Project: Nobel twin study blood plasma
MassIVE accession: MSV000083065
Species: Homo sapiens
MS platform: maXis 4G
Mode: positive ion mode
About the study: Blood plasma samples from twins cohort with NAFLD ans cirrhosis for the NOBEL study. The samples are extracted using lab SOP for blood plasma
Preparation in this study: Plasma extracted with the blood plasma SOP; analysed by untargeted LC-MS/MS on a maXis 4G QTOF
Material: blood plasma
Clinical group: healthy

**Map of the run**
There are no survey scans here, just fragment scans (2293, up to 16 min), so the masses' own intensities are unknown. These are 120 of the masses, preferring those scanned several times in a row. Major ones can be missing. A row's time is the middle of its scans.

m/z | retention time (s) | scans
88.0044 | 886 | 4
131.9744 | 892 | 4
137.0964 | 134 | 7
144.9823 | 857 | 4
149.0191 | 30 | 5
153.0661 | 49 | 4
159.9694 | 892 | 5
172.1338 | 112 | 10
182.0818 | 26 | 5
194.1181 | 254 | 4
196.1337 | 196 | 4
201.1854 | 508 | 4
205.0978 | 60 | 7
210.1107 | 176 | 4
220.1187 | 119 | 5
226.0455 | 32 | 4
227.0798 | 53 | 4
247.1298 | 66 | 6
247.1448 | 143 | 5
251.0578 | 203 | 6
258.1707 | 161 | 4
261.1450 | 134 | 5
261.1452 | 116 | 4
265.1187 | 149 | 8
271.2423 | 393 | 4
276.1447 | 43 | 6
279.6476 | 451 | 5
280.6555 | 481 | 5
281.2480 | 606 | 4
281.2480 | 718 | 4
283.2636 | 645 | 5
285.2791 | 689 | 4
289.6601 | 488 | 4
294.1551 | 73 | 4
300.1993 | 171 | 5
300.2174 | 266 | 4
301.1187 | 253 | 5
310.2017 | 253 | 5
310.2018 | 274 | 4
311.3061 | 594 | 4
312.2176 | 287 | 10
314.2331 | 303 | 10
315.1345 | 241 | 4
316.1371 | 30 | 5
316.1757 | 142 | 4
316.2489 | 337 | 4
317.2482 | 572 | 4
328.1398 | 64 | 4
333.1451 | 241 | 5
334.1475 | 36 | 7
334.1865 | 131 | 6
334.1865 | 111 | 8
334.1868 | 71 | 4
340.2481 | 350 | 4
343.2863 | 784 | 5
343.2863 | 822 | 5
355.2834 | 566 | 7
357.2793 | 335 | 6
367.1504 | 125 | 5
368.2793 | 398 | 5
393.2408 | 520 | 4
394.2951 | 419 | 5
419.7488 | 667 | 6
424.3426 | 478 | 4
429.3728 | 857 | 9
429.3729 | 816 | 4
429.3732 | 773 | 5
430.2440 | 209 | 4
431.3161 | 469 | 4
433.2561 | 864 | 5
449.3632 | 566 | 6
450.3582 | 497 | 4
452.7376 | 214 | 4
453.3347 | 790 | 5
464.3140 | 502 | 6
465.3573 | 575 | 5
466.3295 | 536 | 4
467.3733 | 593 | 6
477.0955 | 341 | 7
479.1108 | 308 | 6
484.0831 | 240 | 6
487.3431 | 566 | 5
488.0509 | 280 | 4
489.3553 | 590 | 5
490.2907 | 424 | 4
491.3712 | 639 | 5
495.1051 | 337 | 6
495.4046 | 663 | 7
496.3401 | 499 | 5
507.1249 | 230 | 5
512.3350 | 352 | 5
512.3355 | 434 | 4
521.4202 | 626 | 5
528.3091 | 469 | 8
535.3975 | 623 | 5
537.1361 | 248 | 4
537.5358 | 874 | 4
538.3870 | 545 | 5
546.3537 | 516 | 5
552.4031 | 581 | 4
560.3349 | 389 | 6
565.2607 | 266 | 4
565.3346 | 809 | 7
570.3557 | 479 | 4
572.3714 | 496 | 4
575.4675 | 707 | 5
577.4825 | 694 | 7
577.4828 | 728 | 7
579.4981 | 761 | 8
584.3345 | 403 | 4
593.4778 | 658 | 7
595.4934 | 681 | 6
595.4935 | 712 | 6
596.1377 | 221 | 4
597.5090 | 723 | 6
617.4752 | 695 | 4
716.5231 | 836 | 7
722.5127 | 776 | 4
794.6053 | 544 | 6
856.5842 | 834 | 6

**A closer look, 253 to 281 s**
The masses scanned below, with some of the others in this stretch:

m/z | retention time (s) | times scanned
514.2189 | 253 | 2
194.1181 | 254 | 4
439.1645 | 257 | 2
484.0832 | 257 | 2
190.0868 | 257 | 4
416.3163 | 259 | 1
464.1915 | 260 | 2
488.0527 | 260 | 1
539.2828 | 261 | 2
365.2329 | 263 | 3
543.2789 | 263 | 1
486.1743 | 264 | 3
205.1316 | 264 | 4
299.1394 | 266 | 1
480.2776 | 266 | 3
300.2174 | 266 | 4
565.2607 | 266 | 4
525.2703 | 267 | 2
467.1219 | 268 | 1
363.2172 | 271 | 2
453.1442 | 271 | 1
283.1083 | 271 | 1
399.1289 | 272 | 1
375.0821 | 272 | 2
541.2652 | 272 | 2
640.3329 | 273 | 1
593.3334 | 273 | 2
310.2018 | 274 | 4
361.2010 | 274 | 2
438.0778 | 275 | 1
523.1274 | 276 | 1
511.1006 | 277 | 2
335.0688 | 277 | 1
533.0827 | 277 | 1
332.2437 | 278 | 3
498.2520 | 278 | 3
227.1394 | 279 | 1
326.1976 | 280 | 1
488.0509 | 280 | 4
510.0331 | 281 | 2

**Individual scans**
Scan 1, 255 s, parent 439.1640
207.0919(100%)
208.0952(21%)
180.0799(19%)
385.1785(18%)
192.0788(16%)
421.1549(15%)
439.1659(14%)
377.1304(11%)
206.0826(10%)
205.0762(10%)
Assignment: The ion is C22H24ClN6O2+. (p = 0.99).
Assigned peaks:
- 180.0799 C7H15ClNO2+
- 192.0788 C8H15ClNO2+
- 205.0762 C14H9N2+
- 207.0919 C14H11N2+
- 385.1785 C22H21N6O+
- 421.1549 C22H22ClN6O+ (H2O lost)
- 439.1659 C22H24ClN6O2+ (precursor)

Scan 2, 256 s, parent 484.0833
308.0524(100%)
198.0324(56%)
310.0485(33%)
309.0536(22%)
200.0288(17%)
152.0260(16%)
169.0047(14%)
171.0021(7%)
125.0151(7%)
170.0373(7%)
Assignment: [M+H]+ of C21H22ClNO8S; a weak lead is O=C(O)C1OC(OC(=O)C(c2ccccc2Cl)N2CCc3sccc3C2)C(O)C(O)C1O or something close to it. (p = 0.53).
Assigned peaks:
- 125.0151 C7H6Cl+
- 152.0260 C8H7ClN+
- 169.0047 C8H6ClO2+
- 170.0373 C8H9ClNO+
- 198.0324 C9H9ClNO2+
- 200.0288 C12H8OS+•
- 308.0524 C15H15ClNO2S+
- 310.0485 C14H13ClNO5+
Candidates for C21H22ClNO8S [M+H]+, with the chance of each:
- O=C(O)C1OC(OC(=O)C(c2ccccc2Cl)N2CCc3sccc3C2)C(O)C(O)C1O: 0.44
- other: 0.56

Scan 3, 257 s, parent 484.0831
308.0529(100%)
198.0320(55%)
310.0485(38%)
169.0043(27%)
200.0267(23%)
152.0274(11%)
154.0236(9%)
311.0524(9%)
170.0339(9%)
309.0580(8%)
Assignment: [M+H]+ of C21H22ClNO8S; a weak lead is O=C(O)C1OC(OC(=O)C(c2ccccc2Cl)N2CCc3sccc3C2)C(O)C(O)C1O or something close to it. (p = 0.52). Class: Organooxygen compounds.
Assigned peaks:
- 152.0274 C8H7ClN+
- 198.0320 C9H9ClNO2+
- 200.0267 C12H7ClN+
- 308.0529 C11H15ClNO7+
- 310.0485 C14H13ClNO5+
Candidates for C21H22ClNO8S [M+H]+, with the chance of each:
- O=C(O)C1OC(OC(=O)C(c2ccccc2Cl)N2CCc3sccc3C2)C(O)C(O)C1O: 0.42
- other: 0.58

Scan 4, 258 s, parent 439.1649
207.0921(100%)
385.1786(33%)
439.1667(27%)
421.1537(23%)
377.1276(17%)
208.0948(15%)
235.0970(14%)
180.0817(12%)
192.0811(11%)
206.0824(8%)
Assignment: [M+H]+ of C22H23ClN6O2; a weak lead is CC(O)CCc1nc(Cl)c(CO)n1Cc1ccc(-c2ccccc2-c2nn[nH]n2)cc1 or something close to it. (p = 0.51).
Assigned peaks:
- 180.0817 C13H10N+
- 192.0811 C14H10N+
- 207.0921 C14H11N2+
- 235.0970 C8H16ClN4O2+
- 377.1276 C20H18ClN6+ (C2H6O2 lost)
- 385.1786 C22H21N6O+
- 421.1537 C22H22ClN6O+ (H2O lost)
- 439.1667 C22H24ClN6O2+ (precursor)
Candidates for C22H23ClN6O2 [M+H]+, with the chance of each:
- CC(O)CCc1nc(Cl)c(CO)n1Cc1ccc(-c2ccccc2-c2nn[nH]n2)cc1: 0.07
- CCCC(O)c1nc(Cl)c(CO)n1Cc1ccc(-c2ccccc2-c2nn[nH]n2)cc1: 0.06
- other: 0.87

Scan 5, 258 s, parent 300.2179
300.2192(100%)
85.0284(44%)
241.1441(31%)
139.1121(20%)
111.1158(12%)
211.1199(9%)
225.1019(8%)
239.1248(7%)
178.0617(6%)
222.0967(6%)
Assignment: Tentative composition C16H30NO4+. (p = 0.84). Class: Fatty Acyls.
Assigned peaks:
- 85.0284 C4H5O2+
- 139.1121 C9H15O+
- 211.1199 C11H17NO3+•
- 241.1441 C13H21O4+ (C3H9N lost)
- 300.2192 C16H30NO4+ (precursor)

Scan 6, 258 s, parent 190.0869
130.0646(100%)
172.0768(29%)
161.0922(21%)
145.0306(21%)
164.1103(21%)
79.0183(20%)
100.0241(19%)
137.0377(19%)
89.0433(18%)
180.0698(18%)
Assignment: Losses from the precursor: H2O to 172.0768. Ranked ion formulas (unconfirmed): C11H12NO2+, score 0.71. The first would be C11H11NO2 as [M+H]+. If C11H12NO2+: fragments: 172.0768 C11H10NO+, 130.0646 C9H8N+, 79.0183 C5H3O+. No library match.

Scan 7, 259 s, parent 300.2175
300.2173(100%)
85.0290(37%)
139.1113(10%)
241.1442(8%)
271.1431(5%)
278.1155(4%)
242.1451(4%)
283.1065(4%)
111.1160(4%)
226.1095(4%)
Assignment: The ion is C16H30NO4+. (p = 0.92). Class: Fatty Acyls.
Assigned peaks:
- 85.0290 C4H5O2+
- 139.1113 C9H15O+
- 241.1442 C13H21O4+ (C3H9N lost)
- 300.2173 C16H30NO4+ (precursor)

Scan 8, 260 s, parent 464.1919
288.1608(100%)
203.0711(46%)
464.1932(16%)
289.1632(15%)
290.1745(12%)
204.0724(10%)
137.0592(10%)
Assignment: C23H30NO9+; most likely C23H29NO9 as [M+H]+. No structure assigned. (p = 0.93).
Assigned peaks:
- 137.0592 C8H9O2+
- 203.0711 C12H11O3+
- 288.1608 C17H22NO3+
- 290.1745 C17H24NO3+
- 464.1932 C23H30NO9+ (precursor)
Candidates for C23H29NO9 [M+H]+, with the chance of each:
- COc1cc(C=CC=CC(=O)N2CCCCC2)ccc1OC1OC(C(=O)O)C(O)C(O)C1O (in silico): 0.20
- other: 0.80

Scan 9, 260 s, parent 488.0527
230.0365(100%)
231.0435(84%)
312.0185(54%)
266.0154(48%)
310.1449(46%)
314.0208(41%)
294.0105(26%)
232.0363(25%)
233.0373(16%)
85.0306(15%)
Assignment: Tentative composition C20H20Cl2NO9+. (p = 0.68).
Assigned peaks:
- 230.0365 C13H9ClNO+
- 232.0363 C12H8O5+•
- 233.0373 C13H10ClO2+
- 312.0185 C14H12Cl2NO3+
- 314.0208 C10H14Cl2NO6+
Candidates for C20H19Cl2NO9 [M+H]+, with the chance of each:
- O=C(Cc1ccc(O)cc1Nc1c(Cl)cccc1Cl)OC1OC(C(=O)O)C(O)C(O)C1O: 0.10
- O=C(Cc1ccccc1Nc1c(Cl)cc(O)cc1Cl)OC1OC(C(=O)O)C(O)C(O)C1O (in silico): 0.06
- other: 0.84

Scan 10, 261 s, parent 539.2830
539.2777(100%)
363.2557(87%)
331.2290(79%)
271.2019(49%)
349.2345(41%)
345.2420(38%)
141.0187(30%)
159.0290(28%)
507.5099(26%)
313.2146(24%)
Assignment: Fragments with one fitting formula: 141.0187 C6H5O4+. No formula scored well. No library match.

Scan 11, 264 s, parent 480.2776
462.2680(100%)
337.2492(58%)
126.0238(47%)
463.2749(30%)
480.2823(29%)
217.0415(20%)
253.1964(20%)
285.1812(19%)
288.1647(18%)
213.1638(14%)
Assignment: The ion is C26H42NO5S+. (p = 0.97).
Assigned peaks:
- 213.1638 C16H21+
- 217.0415 C8H11NO4S+•
- 253.1964 C19H25+
- 288.1647 C14H26NO3S+
- 462.2680 C26H40NO4S+ (H2O lost)
- 463.2749 C26H41NO4S+•
- 480.2823 C26H42NO5S+ (precursor)

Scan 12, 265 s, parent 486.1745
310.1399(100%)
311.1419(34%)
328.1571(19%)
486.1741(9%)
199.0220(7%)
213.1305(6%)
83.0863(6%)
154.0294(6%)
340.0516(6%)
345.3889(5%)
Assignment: Elutes with scan 8, and the two masses fit one molecule, C23H29NO9, as [M+H]+ there and [M+Na]+ here. That would make the ion C23H29NNaO9+.
Assigned peaks:
- 83.0863 C6H11+
- 199.0220 C6H8NaO6+
- 486.1741 C23H29NNaO9+ (precursor)

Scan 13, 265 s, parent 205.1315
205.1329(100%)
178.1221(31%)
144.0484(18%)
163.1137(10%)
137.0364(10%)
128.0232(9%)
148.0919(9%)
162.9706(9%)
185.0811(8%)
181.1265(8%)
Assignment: The ion is C10H18N2NaO+. Another ion of the same compound would help confirm this.

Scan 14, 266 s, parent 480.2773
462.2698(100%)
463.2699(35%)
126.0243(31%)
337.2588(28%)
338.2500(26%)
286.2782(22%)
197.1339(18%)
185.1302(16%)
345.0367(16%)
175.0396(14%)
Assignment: Tentative composition C26H42NO5S+.

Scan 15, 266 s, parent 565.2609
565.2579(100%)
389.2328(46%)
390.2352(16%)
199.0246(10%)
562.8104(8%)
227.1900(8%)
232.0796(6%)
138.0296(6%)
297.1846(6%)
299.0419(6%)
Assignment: Fragments with one fitting formula: 138.0296 C5H4N3O2+. No formula scored well. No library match.

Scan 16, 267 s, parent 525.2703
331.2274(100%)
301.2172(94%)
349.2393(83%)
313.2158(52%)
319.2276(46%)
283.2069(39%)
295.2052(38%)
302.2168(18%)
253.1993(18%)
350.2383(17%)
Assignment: C27H41O10+; most likely C27H40O10 as [M+H]+. No structure assigned. (p = 0.76).
Assigned peaks:
- 283.2069 C20H27O+
- 295.2052 C21H27O+
- 301.2172 C20H29O2+
- 313.2158 C21H29O2+
- 319.2276 C20H31O3+
- 331.2274 C21H31O3+
- 349.2393 C21H33O4+
Candidates for C27H40O10 [M+H]+, with the chance of each:
- CC12CC(=O)C3C(CCC4CC(O)CCC43C)C1CCC2C(=O)COC1OC(C(=O)O)C(O)C(O)C1O: 0.08
- CC12CC(=O)C3C(CCC4CC(OC5OC(C(=O)O)C(O)C(O)C5O)CCC43C)C1CCC2C(=O)CO: 0.07
- CC12CCC(=O)CC1CCC1C2CCC2(C)C1CCC2(O)C(=O)COC1OC(C(=O)O)C(O)C(O)C1O (in silico): 0.03
- other: 0.82

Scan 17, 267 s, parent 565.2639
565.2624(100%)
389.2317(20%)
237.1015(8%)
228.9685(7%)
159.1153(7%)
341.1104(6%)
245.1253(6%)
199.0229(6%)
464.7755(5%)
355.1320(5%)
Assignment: Losses from the precursor: C6H8O6 to 389.2317. No formula scored well. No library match.

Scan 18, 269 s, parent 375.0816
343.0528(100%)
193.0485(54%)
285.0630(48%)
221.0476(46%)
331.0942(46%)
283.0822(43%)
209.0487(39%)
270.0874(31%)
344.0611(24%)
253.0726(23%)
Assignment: No formula scored well. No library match.

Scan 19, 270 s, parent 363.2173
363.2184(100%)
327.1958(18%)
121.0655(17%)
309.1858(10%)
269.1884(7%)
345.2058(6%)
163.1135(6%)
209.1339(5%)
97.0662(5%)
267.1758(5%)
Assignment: Tentative: Hydrocortisone (C21H30O5, [M+H]+), CC12CCC(=O)C=C1CCC1C2C(O)CC2(C)C1CCC2(O)C(=O)CO, or a close isomer.
Assigned peaks:
- 121.0655 C8H9O+
- 267.1758 C19H23O+
- 309.1858 C21H25O2+ (3 H2O lost)
- 327.1958 C21H27O3+ (2 H2O lost)
- 345.2058 C21H29O4+ (H2O lost)
- 363.2184 C21H31O5+ (precursor)

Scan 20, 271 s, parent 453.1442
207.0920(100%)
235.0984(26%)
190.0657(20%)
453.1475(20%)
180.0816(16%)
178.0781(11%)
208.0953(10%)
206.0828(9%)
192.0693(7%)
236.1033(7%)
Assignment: C22H22ClN6O3+; most likely C22H21ClN6O3 as [M+H]+. No structure assigned. (p = 0.91).
Assigned peaks:
- 178.0781 C14H10+•
- 180.0816 C13H10N+
- 190.0657 C14H8N+
- 207.0920 C14H11N2+
- 235.0984 C14H11N4+
- 453.1475 C22H22ClN6O3+ (precursor)
Candidates for C22H21ClN6O3 [M+H]+, with the chance of each:
- CC(O)CCc1nc(Cl)c(C(=O)O)n1Cc1ccc(-c2ccccc2-c2nn[nH]n2)cc1 (in silico): 0.09
- CCCC(O)c1nc(Cl)c(C(=O)O)n1Cc1ccc(-c2ccccc2-c2nn[nH]n2)cc1 (in silico): 0.03
- other: 0.88

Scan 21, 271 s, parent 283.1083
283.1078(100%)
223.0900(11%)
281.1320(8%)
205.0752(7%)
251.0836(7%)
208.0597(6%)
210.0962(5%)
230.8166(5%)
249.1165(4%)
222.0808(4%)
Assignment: The ion is C16H15N2O3+. This scan alone may not settle the call.

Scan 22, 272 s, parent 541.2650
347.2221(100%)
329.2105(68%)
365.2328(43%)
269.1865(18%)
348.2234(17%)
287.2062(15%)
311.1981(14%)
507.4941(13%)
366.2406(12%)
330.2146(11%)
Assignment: C27H41O11+; most likely C27H40O11 as [M+H]+. No structure assigned. (p = 0.93).
Assigned peaks:
- 329.2105 C21H29O3+
- 347.2221 C21H31O4+
- 365.2328 C21H33O5+
- 366.2406 C21H34O5+•
Candidates for C27H40O11 [M+H]+, with the chance of each:
- CC12CCC(OC3OC(C(=O)O)C(O)C(O)C3O)CC1CCC1C2C(=O)CC2(C)C1CCC2(O)C(=O)CO: 0.35
- CC12CCC(O)CC1CCC1C2C(=O)CC2(C)C1CCC2(O)C(=O)COC1OC(C(=O)O)C(O)C(O)C1O: 0.25
- other: 0.40

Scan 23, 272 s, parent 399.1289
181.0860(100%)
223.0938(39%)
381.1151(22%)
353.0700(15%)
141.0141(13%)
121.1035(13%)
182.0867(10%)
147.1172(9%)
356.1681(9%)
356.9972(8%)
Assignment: Tentative composition C18H23O10+.

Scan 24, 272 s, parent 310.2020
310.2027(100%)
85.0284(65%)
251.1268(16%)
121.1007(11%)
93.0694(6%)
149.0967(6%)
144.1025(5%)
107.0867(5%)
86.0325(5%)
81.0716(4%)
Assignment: [M+H]+ of CAR 10:3, C17H27NO4 (rule-based lipid annotation).
Assigned peaks:
- 85.0284 C4H5O2+
- 93.0694 C7H9+
- 107.0867 C8H11+
- 121.1007 C9H13+
- 144.1025 C7H14NO2+
- 149.0967 C10H13O+
- 310.2027 C17H28NO4+ (precursor)

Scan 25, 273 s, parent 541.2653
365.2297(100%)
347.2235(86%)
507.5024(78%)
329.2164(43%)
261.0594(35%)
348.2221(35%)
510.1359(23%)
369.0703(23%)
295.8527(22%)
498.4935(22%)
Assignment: The ion is C27H41O11+. This scan alone may not settle the call. Some main peaks are unassigned, so the spectrum may be mixed.

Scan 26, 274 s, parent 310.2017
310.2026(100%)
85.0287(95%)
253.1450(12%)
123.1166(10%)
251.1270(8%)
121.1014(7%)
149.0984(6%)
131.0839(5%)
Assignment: Level 3: CAR 10:3 | C17H27NO4 | [M+H]+.
Assigned peaks:
- 85.0287 C4H5O2+
- 121.1014 C9H13+
- 123.1166 C9H15+
- 253.1450 C14H21O4+ (C3H7N lost)
- 310.2026 C17H28NO4+ (precursor)

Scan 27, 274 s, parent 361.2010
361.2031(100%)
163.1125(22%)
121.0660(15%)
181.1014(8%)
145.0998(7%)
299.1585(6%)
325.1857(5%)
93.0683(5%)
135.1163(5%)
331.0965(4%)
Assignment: C21H29O5+; most likely C21H28O5 as [M+H]+. No structure assigned.

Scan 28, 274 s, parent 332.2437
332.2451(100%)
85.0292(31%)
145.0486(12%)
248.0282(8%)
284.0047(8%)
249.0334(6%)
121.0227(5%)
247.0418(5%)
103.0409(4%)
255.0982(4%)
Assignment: Tentative composition C17H34NO5+.

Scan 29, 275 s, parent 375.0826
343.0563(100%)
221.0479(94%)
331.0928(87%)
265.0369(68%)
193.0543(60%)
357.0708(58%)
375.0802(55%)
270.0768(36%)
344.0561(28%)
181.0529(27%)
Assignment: Losses from the precursor: CH4O to 343.0563, CO2 to 331.0928. Ranked ion formulas (unconfirmed): C17H15N2O8+, score 0.90. The first would be C17H14N2O8 as [M+H]+. If C17H15N2O8+: peaks explained: 357.0708 C17H13N2O7+, 343.0563 C16H11N2O7+, 331.0928 C16H15N2O6+, 270.0768 C15H12NO4+. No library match.

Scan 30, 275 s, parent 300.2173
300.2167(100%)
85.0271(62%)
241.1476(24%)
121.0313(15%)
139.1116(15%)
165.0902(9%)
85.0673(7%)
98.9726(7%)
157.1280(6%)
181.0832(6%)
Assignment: The ion is C16H30NO4+.

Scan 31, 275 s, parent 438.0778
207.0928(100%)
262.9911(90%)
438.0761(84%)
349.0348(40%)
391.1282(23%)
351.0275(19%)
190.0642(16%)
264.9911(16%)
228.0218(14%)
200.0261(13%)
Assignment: No formula scored well. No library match.

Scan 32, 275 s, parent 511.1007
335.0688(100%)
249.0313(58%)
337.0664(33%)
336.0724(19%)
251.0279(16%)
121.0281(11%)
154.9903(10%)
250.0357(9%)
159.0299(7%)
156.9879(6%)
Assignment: C23H24ClO11+; most likely C23H23ClO11 as [M+H]+. No structure assigned. (p = 0.99).
Assigned peaks:
- 121.0281 C7H5O2+
- 154.9903 C7H4ClO2+
- 159.0299 C6H7O5+
- 249.0313 C13H10ClO3+
- 335.0688 C17H16ClO5+

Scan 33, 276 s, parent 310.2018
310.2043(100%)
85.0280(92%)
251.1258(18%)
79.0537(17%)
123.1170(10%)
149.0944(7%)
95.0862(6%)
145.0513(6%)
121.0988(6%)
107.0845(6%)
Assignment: Ranked ion formulas (unconfirmed): C17H28NO4+, score 0.62. If C17H28NO4+: fragment formulas: 123.1170 C9H15+, 95.0862 C7H11+, 85.0280 C4H5O2+, 79.0537 C6H7+. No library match.

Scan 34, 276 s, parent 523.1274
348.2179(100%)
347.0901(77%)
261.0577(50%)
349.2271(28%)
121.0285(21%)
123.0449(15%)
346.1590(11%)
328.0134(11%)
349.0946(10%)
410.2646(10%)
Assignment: Fragments with one fitting formula: 123.0449 C7H7O2+. No formula scored well. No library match.

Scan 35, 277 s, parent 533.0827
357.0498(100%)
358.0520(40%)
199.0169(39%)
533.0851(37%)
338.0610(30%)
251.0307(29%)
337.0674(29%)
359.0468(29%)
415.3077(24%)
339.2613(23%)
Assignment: Appears at about the same time as scan 32, and together they fit one molecule, C23H23ClO11, as [M+H]+ there and [M+Na]+ here. So this ion is probably C23H23ClNaO11+.
Assigned peaks:
- 199.0169 C9H8ClO3+
- 251.0307 C7H13ClNaO6+
- 357.0498 C17H15ClNaO5+
- 533.0851 C23H23ClNaO11+ (precursor)

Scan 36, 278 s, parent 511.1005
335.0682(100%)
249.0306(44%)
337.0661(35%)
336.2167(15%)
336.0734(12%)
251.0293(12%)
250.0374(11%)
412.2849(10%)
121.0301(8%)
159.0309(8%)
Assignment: Losses from the precursor: C6H8O6 to 335.0682. No formula scored well. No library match.

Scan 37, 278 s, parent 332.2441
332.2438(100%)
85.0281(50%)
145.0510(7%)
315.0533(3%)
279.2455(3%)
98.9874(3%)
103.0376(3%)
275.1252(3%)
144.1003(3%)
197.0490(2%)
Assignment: The ion is C17H34NO5+. This scan alone may not settle the call. (p = 0.93).
Assigned peaks:
- 85.0281 C4H5O2+
- 332.2438 C17H34NO5+ (precursor)

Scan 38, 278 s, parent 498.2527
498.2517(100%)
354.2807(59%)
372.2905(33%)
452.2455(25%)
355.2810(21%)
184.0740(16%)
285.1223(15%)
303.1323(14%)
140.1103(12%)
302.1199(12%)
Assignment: No formula scored well. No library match.

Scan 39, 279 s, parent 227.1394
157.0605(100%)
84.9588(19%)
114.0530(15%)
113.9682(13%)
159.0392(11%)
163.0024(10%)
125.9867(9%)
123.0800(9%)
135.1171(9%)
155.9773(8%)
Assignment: The ion is C11H19N2O3+. (p = 0.92).
Assigned peaks:
- 123.0800 C8H11O+
- 135.1171 C10H15+ (CH4N2O3 lost)
- 157.0605 C6H9N2O3+ (C5H10 lost)
Candidates for C11H18N2O3 [M+H]+, with the chance of each:
- pentobarbital, CCCC(C)C1(CC)C(=O)NC(=O)NC1=O: 0.26
- Amobarbital, CCC1(CCC(C)C)C(=O)N=C(O)NC1=O: 0.13
- other: 0.61

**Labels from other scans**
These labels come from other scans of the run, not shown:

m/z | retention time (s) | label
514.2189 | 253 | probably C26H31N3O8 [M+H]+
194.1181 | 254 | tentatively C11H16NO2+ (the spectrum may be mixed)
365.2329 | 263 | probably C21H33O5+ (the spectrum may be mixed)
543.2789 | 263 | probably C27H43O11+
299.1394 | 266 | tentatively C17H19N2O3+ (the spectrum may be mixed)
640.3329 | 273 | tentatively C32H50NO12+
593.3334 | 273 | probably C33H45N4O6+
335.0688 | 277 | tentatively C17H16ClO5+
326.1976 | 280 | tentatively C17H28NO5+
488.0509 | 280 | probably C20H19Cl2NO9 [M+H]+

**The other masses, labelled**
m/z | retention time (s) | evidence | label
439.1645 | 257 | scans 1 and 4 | tentatively CC(O)CCc1nc(Cl)c(CO)n1Cc1ccc(-c2ccccc2-c2nn[nH]n2)cc1 or an isomer, C22H23ClN6O2 [M+H]+
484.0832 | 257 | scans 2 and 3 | tentatively O=C(O)C1OC(OC(=O)C(c2ccccc2Cl)N2CCc3sccc3C2)C(O)C(O)C1O or an isomer, C21H22ClNO8S [M+H]+
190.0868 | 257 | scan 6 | unlabelled
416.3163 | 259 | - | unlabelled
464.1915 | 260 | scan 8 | probably C23H29NO9 [M+H]+
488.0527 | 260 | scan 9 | tentatively C20H20Cl2NO9+
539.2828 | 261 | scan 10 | unlabelled
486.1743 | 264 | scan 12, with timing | probably [M+Na]+ of the molecule that gives 464.1915 (C23H29NO9)
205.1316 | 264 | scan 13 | probably C10H18N2NaO+
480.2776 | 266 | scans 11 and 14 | C26H42NO5S+
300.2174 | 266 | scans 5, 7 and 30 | tentatively C16H30NO4+
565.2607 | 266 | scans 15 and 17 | unlabelled
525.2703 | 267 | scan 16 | probably C27H40O10 [M+H]+
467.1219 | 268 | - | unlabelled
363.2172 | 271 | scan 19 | tentatively Hydrocortisone or an isomer, C21H30O5 [M+H]+
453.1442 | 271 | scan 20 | probably C22H21ClN6O3 [M+H]+
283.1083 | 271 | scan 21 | probably C16H15N2O3+
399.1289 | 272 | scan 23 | tentatively C18H23O10+
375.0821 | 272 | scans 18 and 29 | unlabelled
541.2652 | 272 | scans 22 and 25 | probably C27H40O11 [M+H]+
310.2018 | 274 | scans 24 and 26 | CAR 10:3, C17H27NO4 [M+H]+
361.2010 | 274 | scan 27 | probably C21H28O5 [M+H]+
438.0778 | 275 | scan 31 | unlabelled
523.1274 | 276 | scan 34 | unlabelled
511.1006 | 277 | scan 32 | probably C23H23ClO11 [M+H]+
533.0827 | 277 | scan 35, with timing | probably [M+Na]+ of the molecule that gives 511.1006 (C23H23ClO11)
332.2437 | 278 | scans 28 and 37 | tentatively C17H34NO5+
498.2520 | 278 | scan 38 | unlabelled
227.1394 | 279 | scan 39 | C11H19N2O3+
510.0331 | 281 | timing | probably [M+Na]+ of the molecule that gives 488.0509 (C20H19Cl2NO9)

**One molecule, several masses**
- At 260 s, 2 masses probably come from one molecule, C23H29NO9: 464.1915 [M+H]+ and 486.1743 [M+Na]+.
- At 277 s, 2 masses probably come from one molecule, C23H23ClO11: 511.1006 [M+H]+ and 533.0827 [M+Na]+.
- At 280 s, 2 masses probably come from one molecule, C20H19Cl2NO9: 488.0509 [M+H]+ and 510.0331 [M+Na]+.